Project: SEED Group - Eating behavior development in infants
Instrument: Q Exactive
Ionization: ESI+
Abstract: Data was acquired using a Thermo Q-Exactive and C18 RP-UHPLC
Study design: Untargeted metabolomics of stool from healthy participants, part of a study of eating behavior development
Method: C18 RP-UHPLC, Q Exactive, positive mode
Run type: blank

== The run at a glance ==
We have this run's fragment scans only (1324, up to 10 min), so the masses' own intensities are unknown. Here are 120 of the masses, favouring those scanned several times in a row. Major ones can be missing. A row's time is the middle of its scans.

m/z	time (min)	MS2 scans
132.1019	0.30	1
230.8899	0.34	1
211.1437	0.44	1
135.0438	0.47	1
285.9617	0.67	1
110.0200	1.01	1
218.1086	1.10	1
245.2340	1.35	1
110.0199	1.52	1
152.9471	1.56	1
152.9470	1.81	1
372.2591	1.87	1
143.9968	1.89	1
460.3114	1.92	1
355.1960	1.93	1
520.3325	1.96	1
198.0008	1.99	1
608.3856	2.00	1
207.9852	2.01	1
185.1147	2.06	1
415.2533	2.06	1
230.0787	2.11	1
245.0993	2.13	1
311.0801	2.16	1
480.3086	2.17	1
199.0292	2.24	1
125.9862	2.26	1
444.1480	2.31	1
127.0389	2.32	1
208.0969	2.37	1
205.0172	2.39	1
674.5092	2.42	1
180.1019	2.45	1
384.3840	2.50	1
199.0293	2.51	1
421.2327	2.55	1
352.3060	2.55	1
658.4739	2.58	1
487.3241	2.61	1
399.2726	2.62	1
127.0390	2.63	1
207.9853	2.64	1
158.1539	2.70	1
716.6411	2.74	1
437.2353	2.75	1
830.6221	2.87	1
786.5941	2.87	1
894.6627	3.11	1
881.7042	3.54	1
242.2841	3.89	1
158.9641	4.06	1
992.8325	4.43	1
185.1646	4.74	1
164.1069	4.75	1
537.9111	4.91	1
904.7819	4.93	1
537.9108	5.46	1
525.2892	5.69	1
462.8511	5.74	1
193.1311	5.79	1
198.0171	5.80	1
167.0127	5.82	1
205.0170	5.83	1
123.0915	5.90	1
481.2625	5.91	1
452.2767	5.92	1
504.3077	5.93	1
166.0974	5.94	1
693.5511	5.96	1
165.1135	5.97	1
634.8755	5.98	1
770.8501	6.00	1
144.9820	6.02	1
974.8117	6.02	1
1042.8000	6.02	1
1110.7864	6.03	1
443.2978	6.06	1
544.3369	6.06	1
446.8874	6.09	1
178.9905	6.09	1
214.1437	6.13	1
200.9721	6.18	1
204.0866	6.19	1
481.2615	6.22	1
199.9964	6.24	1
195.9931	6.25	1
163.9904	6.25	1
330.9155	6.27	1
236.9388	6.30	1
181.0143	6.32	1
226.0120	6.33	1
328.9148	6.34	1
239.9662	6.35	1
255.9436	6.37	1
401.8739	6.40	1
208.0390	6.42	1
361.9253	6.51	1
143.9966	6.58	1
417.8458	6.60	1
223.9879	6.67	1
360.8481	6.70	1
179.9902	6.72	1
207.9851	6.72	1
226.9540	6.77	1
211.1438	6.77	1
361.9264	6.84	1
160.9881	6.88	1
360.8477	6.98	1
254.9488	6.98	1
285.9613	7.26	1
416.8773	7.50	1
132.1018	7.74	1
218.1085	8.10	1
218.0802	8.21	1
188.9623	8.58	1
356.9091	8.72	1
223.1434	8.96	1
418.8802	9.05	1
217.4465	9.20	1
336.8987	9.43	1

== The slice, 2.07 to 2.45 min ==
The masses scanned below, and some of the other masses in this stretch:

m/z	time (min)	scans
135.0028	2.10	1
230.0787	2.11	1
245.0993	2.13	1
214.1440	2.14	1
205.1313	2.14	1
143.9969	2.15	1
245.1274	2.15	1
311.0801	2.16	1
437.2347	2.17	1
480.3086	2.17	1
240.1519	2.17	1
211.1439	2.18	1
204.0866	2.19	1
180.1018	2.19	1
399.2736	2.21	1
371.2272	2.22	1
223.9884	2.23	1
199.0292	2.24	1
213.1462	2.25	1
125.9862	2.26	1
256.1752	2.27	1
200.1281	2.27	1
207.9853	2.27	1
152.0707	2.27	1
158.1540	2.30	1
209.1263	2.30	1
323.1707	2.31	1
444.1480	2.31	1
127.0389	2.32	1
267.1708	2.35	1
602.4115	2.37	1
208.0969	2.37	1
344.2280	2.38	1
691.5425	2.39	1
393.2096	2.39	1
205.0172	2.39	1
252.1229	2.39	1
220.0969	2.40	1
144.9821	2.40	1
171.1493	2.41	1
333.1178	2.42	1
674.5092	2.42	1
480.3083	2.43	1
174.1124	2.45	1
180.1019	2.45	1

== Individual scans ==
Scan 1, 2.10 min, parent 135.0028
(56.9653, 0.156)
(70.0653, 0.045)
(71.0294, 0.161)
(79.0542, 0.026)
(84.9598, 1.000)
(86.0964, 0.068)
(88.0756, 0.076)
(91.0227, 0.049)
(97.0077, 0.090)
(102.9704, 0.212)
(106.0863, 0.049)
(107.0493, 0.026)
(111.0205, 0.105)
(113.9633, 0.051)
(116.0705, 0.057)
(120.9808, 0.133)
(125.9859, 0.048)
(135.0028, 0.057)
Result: Not annotated.

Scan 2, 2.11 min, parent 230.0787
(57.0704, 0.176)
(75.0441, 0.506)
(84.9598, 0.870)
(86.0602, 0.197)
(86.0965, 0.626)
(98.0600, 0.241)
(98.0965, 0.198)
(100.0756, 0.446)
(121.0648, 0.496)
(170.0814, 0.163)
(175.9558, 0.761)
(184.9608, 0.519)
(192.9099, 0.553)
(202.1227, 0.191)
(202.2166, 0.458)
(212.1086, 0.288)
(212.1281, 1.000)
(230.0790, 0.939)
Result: Fragments with one fitting formula: 121.0648 C8H9O+, 98.0600 C5H8NO+, 86.0965 C5H12N+, 86.0602 C4H8NO+, 75.0441 C3H7O2+, 57.0704 C4H9+.

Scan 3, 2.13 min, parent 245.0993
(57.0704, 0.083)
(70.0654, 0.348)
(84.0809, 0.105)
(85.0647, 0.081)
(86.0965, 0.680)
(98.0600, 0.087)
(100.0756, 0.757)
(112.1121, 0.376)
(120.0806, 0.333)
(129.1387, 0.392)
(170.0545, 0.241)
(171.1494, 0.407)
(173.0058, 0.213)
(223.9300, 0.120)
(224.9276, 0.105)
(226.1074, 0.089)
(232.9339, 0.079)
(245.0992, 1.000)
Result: Fragments with one fitting formula: 120.0806 C8H10N+, 100.0756 C5H10NO+, 98.0600 C5H8NO+, 86.0965 C5H12N+, 85.0647 C5H9O+, 84.0809 C5H10N+, 70.0654 C4H8N+, 57.0704 C4H9+.

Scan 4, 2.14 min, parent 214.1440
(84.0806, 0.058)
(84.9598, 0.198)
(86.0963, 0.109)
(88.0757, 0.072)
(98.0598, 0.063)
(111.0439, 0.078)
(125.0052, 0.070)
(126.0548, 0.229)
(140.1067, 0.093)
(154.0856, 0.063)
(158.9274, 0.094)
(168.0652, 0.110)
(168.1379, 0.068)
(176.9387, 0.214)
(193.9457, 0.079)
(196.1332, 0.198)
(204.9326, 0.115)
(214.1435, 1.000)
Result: Ion formula C11H20NO3+; adduct and structure open. A better scan would help confirm this. (p = 0.97).
Fragment ions:
- 84.0806 C5H10N+ (loss of C6H10O3)
- 86.0963 C5H12N+ (loss of C6H8O3)
- 88.0757 C4H10NO+ (loss of C7H10O2)
- 98.0598 C5H8NO+ (loss of C6H12O2)
- 111.0439 C6H7O2+ (loss of C5H13NO)
- 126.0548 C6H8NO2+ (loss of C5H12O)
- 140.1067 C8H14NO+ (loss of C3H6O2)
- 154.0856 C8H12NO2+ (loss of C3H8O)
- 168.1379 C10H18NO+ (loss of CH2O2)
- 196.1332 C11H18NO2+ (loss of H2O)
- 214.1435 C11H20NO3+ (precursor)

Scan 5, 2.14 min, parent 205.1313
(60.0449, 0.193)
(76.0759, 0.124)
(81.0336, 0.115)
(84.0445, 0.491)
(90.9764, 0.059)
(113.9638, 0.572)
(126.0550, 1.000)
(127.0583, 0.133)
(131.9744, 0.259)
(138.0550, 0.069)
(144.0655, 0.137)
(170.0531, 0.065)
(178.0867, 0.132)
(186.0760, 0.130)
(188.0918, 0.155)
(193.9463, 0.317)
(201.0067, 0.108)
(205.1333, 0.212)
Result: Fragments with one fitting formula: 144.0655 C6H10NO3+, 84.0445 C4H6NO+, 81.0336 C5H5O+, 76.0759 C3H10NO+, 60.0449 C2H6NO+.

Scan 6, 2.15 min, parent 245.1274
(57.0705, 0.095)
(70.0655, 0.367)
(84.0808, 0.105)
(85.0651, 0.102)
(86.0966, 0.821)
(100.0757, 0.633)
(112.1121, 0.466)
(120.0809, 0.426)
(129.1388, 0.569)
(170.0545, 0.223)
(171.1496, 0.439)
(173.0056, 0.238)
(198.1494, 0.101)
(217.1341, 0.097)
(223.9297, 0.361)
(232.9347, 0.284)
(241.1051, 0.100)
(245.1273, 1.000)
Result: Tentative composition C14H17N2O2+. A better scan would help confirm this.

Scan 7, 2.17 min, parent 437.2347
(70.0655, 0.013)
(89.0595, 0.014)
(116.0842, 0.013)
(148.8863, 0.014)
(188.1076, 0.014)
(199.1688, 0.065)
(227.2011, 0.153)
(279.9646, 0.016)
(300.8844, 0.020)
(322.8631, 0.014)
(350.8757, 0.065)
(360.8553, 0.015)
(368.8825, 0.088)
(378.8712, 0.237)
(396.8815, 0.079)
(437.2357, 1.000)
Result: Ion formula C18H38NaO10+; adduct and structure open. This ion alone may not settle the call.

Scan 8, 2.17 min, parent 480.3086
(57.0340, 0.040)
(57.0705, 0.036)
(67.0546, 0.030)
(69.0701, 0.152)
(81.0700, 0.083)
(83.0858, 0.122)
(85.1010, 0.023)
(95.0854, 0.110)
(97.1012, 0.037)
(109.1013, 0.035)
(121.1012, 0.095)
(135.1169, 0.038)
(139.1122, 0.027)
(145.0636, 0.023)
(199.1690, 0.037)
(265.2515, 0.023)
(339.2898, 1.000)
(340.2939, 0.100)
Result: Lipid: LPE 18:1 (C23H46NO7P, [M+H]+). Double-bond position and branching are not determined.
Fragment ions:
- 57.0340 C3H5O+
- 69.0701 C5H9+
- 81.0700 C6H9+
- 83.0858 C6H11+
- 95.0854 C7H11+
- 121.1012 C9H13+
- 339.2898 C21H39O3+ (loss of C2H8NO4P)

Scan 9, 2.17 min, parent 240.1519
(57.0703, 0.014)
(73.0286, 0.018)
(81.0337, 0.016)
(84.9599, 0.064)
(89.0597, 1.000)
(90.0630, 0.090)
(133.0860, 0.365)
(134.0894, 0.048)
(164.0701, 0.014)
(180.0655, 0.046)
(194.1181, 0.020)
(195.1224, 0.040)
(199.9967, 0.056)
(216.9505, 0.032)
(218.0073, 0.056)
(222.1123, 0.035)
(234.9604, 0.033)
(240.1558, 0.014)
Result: Likely pentaethylene glycol, OCCOCCOCCOCCOCCO (C10H22O6, [M+H]+). (p = 0.81) Class: Organooxygen compounds. The selected precursor is its M+1 isotope peak.

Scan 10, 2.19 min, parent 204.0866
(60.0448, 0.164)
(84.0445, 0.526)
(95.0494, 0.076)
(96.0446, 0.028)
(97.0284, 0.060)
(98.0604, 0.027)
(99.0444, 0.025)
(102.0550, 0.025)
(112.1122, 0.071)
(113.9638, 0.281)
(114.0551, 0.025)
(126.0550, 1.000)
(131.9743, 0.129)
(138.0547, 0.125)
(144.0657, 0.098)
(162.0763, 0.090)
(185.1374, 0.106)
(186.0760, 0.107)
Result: Ion formula C8H14NO5+; adduct and structure open. (p = 1.00).
Fragment ions:
- 60.0448 C2H6NO+ (loss of C6H8O4)
- 84.0445 C4H6NO+ (loss of C4H8O4)
- 95.0494 C6H7O+ (loss of C2H7NO4)
- 97.0284 C5H5O2+ (loss of C3H9NO3)
- 126.0550 C6H8NO2+ (loss of C2H6O3)
- 138.0547 C7H8NO2+
- 144.0657 C6H10NO3+ (loss of C2H4O2)
- 162.0763 C6H12NO4+ (loss of C2H2O)
- 186.0760 C8H12NO4+ (loss of H2O)

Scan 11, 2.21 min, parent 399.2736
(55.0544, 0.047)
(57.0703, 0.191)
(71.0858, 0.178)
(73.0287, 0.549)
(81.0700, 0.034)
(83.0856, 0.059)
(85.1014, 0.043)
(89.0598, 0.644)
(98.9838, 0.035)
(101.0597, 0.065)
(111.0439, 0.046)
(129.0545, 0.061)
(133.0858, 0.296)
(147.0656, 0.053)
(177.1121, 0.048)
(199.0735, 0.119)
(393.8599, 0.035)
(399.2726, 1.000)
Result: Formula candidates: C22H39O6+, score 0.77. Top candidate: [M+H]+ of C22H38O6. Under C22H39O6+: assigned product ions: 147.0656 C6H11O4+, 129.0545 C6H9O3+, 111.0439 C6H7O2+, 101.0597 C5H9O2+, 85.1014 C6H13+, 83.0856 C6H11+, 81.0700 C6H9+, 73.0287 C3H5O2+, 71.0858 C5H11+, 57.0703 C4H9+, 55.0544 C4H7+.

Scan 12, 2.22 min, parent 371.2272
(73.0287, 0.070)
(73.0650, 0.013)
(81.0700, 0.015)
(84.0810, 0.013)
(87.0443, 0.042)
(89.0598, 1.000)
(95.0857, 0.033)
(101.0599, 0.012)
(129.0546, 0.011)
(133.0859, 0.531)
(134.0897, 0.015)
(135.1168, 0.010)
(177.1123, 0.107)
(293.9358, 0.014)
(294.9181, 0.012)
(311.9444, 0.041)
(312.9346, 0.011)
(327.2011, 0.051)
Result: C16H34O9, seen as [M+H]+; assigned to Octaethylene glycol, OCCOCCOCCOCCOCCOCCOCCOCCO. (p = 0.91). Class: Organooxygen compounds.
Structure candidates for C16H34O9 [M+H]+, most likely first:
- 91% Octaethylene glycol, OCCOCCOCCOCCOCCOCCOCCOCCO
- 9% not listed
Fragment ions:
- 73.0287 C3H5O2+
- 87.0443 C4H7O2+
- 89.0598 C4H9O2+ (piece *CCOCCO)
- 133.0859 C6H13O3+ (piece *CCOCCOCCO)
- 177.1123 C8H17O4+ (piece *CCOCCOCCOCCO)
- 327.2011 C14H31O8+ (loss of C2H4O)

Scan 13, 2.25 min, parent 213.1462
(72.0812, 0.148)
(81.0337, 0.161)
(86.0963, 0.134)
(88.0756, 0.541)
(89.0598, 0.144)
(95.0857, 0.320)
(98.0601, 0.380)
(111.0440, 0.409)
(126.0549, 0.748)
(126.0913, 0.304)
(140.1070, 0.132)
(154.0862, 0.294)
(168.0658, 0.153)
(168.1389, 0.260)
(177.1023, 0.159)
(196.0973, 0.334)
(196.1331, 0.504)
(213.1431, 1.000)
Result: Fragments with one fitting formula: 168.1389 C10H18NO+, 154.0862 C8H12NO2+, 140.1070 C8H14NO+, 89.0598 C4H9O2+.

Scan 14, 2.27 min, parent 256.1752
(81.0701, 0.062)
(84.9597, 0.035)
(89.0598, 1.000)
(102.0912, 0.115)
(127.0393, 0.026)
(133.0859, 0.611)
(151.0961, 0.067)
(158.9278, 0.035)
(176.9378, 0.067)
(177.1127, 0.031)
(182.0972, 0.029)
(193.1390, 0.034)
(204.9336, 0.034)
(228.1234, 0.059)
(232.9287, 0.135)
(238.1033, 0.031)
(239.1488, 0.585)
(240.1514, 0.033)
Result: Likely pentaethylene glycol, OCCOCCOCCOCCOCCO or a close isomer (C10H22O6, [M+NH4]+). (p = 0.72). Class: Organooxygen compounds.
Structure candidates for C10H22O6 [M+NH4]+, most likely first:
- 44% pentaethylene glycol, OCCOCCOCCOCCOCCO
- 56% not listed
Fragment ions:
- 81.0701 C6H9+
- 89.0598 C4H9O2+
- 133.0859 C6H13O3+
- 151.0961 C6H15O4+ (loss of C4H11NO2)
- 239.1488 C10H23O6+ (loss of NH3)

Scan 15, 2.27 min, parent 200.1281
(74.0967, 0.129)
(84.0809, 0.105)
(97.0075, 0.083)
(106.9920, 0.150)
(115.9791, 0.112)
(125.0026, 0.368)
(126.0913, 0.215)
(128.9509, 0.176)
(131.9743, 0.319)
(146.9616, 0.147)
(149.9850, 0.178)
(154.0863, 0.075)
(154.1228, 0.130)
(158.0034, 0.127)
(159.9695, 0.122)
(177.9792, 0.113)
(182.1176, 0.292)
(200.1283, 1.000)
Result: Tentative composition C10H18NO3+.

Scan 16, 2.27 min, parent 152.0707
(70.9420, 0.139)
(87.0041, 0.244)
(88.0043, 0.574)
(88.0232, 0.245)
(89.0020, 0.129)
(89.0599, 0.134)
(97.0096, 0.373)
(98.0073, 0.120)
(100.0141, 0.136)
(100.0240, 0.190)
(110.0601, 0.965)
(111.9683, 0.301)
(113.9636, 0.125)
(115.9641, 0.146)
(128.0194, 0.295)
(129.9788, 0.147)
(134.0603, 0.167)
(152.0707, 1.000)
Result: Likely formula C8H9NO2 ([M+H]+, ion C8H10NO2+). Much of the strong signal is not assigned to this ion.

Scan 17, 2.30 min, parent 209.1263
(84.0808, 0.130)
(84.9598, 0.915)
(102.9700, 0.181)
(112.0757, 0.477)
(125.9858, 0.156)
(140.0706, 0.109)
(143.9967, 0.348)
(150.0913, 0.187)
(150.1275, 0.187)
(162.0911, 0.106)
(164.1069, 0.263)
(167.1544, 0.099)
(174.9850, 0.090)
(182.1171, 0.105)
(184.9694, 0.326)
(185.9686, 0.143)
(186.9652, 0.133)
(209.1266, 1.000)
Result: Tentative composition C9H18N2NaO2+. This ion alone may not settle the call. Much of the strong signal is not assigned to this ion.

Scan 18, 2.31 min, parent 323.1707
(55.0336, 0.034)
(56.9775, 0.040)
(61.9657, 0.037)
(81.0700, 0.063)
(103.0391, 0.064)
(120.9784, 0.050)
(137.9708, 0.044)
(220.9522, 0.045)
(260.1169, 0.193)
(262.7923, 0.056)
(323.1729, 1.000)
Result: Ion formula C15H23N4O4+; adduct and structure open. A better scan would help confirm this.

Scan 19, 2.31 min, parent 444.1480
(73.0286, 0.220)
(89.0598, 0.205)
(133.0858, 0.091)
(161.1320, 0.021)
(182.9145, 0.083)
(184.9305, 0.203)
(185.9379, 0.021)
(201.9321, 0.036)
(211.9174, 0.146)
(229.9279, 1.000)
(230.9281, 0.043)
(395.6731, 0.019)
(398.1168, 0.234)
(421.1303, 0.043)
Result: Fragments with one fitting formula: 133.0858 C6H13O3+, 89.0598 C4H9O2+, 73.0286 C3H5O2+.

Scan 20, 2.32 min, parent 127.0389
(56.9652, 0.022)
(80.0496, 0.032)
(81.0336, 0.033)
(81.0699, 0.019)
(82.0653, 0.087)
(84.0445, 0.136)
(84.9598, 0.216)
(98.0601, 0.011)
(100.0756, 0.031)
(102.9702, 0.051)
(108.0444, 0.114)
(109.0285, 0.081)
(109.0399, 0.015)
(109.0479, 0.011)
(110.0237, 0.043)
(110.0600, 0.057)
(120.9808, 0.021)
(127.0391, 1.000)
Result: Ion formula C6H7O3+; adduct and structure open.

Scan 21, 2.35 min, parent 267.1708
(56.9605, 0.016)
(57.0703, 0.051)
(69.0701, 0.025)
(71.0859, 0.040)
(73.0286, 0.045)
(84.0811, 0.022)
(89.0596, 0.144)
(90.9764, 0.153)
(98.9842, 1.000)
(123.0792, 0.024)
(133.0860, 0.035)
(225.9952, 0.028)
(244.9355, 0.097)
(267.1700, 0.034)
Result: [M+H]+ of C12H27O4P; a weak lead is Tributyl phosphate, CCCCOP(=O)(OCCCC)OCCCC or something close to it. (p = 0.65). Class: Organic phosphoric acids and derivatives.
Structure candidates for C12H27O4P [M+H]+, most likely first:
- 44% Tributyl phosphate, CCCCOP(=O)(OCCCC)OCCCC
- 7% Triisobutyl phosphate, CC(C)COP(=O)(OCC(C)C)OCC(C)C
- 49% not listed
Fragment ions:
- 57.0703 C4H9+
- 71.0859 C5H11+ (loss of C7H17O4P)
- 98.9842 H4O4P+ (loss of C12H24)
- 267.1700 C12H28O4P+ (precursor)

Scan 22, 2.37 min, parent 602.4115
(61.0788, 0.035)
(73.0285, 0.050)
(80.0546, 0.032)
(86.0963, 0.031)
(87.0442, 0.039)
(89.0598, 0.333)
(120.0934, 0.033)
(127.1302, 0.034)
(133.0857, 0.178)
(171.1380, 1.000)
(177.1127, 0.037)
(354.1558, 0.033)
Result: Fragments with one fitting formula: 171.1380 C10H19O2+, 89.0598 C4H9O2+. Formula candidates: C28H60NO12+, score 0.47.

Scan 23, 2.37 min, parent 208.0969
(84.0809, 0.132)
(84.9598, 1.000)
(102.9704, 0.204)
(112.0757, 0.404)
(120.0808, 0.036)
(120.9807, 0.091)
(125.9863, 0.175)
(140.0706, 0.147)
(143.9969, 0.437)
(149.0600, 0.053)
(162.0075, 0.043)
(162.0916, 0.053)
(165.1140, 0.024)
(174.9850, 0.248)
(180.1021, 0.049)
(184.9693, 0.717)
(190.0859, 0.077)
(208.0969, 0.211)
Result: Ion formula C11H14NO3+; adduct and structure open. A better scan would help confirm this. Much of the strong signal is not assigned to this ion.

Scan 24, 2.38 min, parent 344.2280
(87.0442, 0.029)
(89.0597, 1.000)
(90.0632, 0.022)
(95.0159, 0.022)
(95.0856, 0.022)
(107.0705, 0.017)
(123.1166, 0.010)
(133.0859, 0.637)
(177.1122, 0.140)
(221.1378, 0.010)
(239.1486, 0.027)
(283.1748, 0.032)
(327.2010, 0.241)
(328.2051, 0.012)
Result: C14H30O8, seen as [M+NH4]+; assigned to heptaethylene glycol, OCCOCCOCCOCCOCCOCCOCCO. (p = 0.96). Class: Organooxygen compounds.
Structure candidates for C14H30O8 [M+NH4]+, most likely first:
- 96% heptaethylene glycol, OCCOCCOCCOCCOCCOCCOCCO
- 4% not listed
Fragment ions:
- 89.0597 C4H9O2+ (piece *CCOCCO)
- 133.0859 C6H13O3+ (piece *CCOCCOCCO)
- 177.1122 C8H17O4+ (piece *CCOCCOCCOCCO)
- 327.2010 C14H31O8+ (loss of NH3)

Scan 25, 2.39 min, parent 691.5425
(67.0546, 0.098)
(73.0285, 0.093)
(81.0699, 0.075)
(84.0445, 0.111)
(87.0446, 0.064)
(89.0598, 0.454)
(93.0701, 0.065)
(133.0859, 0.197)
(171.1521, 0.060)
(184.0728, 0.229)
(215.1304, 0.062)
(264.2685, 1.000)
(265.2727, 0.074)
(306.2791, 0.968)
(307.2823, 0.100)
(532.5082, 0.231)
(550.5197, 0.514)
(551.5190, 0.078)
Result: Tentative composition C37H76N2O7P+. (p = 0.87).
Fragment ions:
- 67.0546 C5H7+
- 73.0285 C3H5O2+
- 81.0699 C6H9+
- 84.0445 C4H6NO+
- 87.0446 C4H7O2+
- 93.0701 C7H9+
- 184.0728 C5H15NO4P+
- 264.2685 C18H34N+
- 306.2791 C20H36NO+
- 532.5082 C35H66NO2+
- 550.5197 C35H68NO3+ (loss of C2H8NO4P)

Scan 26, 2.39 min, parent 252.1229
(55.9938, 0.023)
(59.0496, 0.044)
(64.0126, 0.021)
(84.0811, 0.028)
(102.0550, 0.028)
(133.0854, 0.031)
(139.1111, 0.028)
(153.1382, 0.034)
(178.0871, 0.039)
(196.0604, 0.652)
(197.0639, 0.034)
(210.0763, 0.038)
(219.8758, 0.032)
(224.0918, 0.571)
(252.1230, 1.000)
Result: Tentatively CCOC(=O)c1cc(C(=O)OCC)c(C)nc1C (C13H17NO4, [M+H]+). (p = 0.54).
Structure candidates for C13H17NO4 [M+H]+, most likely first:
- 54% CCOC(=O)c1cc(C(=O)OCC)c(C)nc1C
- 46% not listed
Fragment ions:
- 59.0496 C3H7O+ (loss of C10H11NO3)
- 84.0811 C5H10N+ (loss of C8H8O4)
- 102.0550 C4H8NO2+ (loss of C9H10O2)
- 133.0854 C6H13O3+ (loss of C7H5NO)
- 139.1111 C9H15O+ (loss of C4H3NO3)
- 178.0871 C10H12NO2+ (loss of C3H6O2)
- 196.0604 C9H10NO4+ (loss of C4H8)
- 210.0763 C10H12NO4+ (loss of C3H6)
- 224.0918 C11H14NO4+ (loss of C2H4)
- 252.1230 C13H18NO4+ (precursor)

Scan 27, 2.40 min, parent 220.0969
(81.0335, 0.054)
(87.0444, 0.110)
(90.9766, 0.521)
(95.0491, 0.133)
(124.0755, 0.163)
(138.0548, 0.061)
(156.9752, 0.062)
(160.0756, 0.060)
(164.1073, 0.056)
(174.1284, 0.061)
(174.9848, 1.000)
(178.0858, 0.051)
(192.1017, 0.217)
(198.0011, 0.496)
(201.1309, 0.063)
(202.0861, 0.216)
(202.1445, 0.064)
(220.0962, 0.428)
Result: Tentative composition C12H14NO3+. This ion alone may not settle the call. Much of the strong signal is not assigned to this ion.

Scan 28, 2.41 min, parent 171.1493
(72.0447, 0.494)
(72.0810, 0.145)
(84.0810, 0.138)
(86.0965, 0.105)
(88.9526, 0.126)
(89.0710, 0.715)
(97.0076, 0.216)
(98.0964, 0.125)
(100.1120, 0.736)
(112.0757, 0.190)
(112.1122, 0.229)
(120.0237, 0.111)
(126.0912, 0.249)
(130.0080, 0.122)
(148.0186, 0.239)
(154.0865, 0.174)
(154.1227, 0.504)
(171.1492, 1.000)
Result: Likely formula C9H18N2O ([M+H]+, ion C9H19N2O+). (p = 0.85).
Fragment ions:
- 72.0447 C3H6NO+ (loss of C6H13N)
- 72.0810 C4H10N+ (loss of C5H9NO)
- 84.0810 C5H10N+ (loss of C4H9NO)
- 86.0965 C5H12N+ (loss of C4H7NO)
- 89.0710 C3H9N2O+ (loss of C6H10)
- 98.0964 C6H12N+ (loss of C3H7NO)
- 100.1120 C6H14N+ (loss of C3H5NO)
- 112.0757 C6H10NO+ (loss of C3H9N)
- 112.1122 C7H14N+ (loss of C2H5NO)
- 126.0912 C7H12NO+ (loss of C2H7N)
- 154.1227 C9H16NO+ (loss of NH3)
- 171.1492 C9H19N2O+ (precursor)

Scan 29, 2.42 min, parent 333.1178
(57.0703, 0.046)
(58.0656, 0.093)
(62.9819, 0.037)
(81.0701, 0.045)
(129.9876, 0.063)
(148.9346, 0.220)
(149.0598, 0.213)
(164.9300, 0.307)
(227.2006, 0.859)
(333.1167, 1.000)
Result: Fragments with one fitting formula: 81.0701 C6H9+, 58.0656 C3H8N+, 57.0703 C4H9+.

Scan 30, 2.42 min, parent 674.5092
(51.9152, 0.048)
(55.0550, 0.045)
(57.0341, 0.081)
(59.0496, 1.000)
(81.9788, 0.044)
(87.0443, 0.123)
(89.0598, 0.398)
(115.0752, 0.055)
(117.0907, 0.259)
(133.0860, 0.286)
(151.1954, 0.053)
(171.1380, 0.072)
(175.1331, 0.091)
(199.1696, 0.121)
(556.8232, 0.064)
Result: Likely PPG (11), CC(O)COC(C)COC(C)COC(C)COC(C)COC(C)COC(C)COC(C)COC(C)COC(C)COC(C)CO (C33H68O12, [M+NH4]+). (p = 0.86). Class: Organooxygen compounds.
Structure candidates for C33H68O12 [M+NH4]+, most likely first:
- 86% PPG (11), CC(O)COC(C)COC(C)COC(C)COC(C)COC(C)COC(C)COC(C)COC(C)COC(C)COC(C)CO
- 14% not listed
Fragment ions:
- 55.0550 C4H7+
- 57.0341 C3H5O+
- 59.0496 C3H7O+
- 87.0443 C4H7O2+
- 89.0598 C4H9O2+ (piece *COC(C)CO)
- 115.0752 C6H11O2+
- 117.0907 C6H13O2+
- 133.0860 C6H13O3+
- 171.1380 C10H19O2+
- 175.1331 C9H19O3+
- 199.1696 C12H23O2+

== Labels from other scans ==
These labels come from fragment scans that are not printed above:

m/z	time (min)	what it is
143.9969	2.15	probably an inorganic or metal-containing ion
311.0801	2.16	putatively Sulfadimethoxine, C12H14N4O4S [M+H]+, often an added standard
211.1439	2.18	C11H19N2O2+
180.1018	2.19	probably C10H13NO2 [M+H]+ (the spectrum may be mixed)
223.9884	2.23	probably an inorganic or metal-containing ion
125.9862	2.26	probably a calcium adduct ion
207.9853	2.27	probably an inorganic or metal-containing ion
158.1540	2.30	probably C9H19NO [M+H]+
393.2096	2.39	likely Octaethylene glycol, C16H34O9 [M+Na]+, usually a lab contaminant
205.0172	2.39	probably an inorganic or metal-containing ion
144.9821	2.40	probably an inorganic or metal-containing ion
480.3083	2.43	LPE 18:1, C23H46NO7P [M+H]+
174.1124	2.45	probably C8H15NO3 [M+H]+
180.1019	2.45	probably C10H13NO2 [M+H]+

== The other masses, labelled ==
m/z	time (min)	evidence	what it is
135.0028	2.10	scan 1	not assigned
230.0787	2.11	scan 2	not assigned
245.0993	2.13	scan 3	not assigned
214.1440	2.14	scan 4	probably C11H20NO3+
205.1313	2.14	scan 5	not assigned
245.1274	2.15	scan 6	tentatively C14H17N2O2+
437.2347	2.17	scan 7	probably C18H38NaO10+
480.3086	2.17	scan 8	LPE 18:1, C23H46NO7P [M+H]+
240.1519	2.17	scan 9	perhaps an isotope peak of C10H23O6+
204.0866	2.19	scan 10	C8H14NO5+
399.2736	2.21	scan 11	not assigned
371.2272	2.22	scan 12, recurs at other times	Octaethylene glycol, C16H34O9 [M+H]+, usually a lab contaminant (perhaps background, or a peak's tail)
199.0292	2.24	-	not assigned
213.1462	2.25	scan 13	not assigned
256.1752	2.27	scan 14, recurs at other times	likely pentaethylene glycol or an isomer, C10H22O6 [M+NH4]+, usually a lab contaminant (perhaps background, or a peak's tail)
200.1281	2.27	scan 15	tentatively C10H18NO3+
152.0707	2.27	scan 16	probably C8H9NO2 [M+H]+ (the spectrum may be mixed)
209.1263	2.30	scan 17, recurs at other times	tentatively C9H18N2NaO2+ (the spectrum may be mixed) (perhaps background, or a peak's tail)
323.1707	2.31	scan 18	probably C15H23N4O4+
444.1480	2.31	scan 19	not assigned
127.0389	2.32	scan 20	probably C6H7O3+
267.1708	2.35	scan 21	tentatively Tributyl phosphate or an isomer, C12H27O4P [M+H]+, usually a lab contaminant
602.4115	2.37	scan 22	not assigned
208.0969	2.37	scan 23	probably C11H14NO3+ (the spectrum may be mixed)
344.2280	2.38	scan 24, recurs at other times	heptaethylene glycol, C14H30O8 [M+NH4]+, usually a lab contaminant (perhaps background, or a peak's tail)
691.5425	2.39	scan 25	tentatively C37H76N2O7P+
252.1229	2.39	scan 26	tentatively CCOC(=O)c1cc(C(=O)OCC)c(C)nc1C, C13H17NO4 [M+H]+
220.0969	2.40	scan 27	tentatively C12H14NO3+ (the spectrum may be mixed)
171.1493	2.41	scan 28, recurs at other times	probably C9H18N2O [M+H]+ (perhaps background, or a peak's tail)
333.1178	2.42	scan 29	not assigned
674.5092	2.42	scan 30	likely PPG (11), C33H68O12 [M+NH4]+, usually a lab contaminant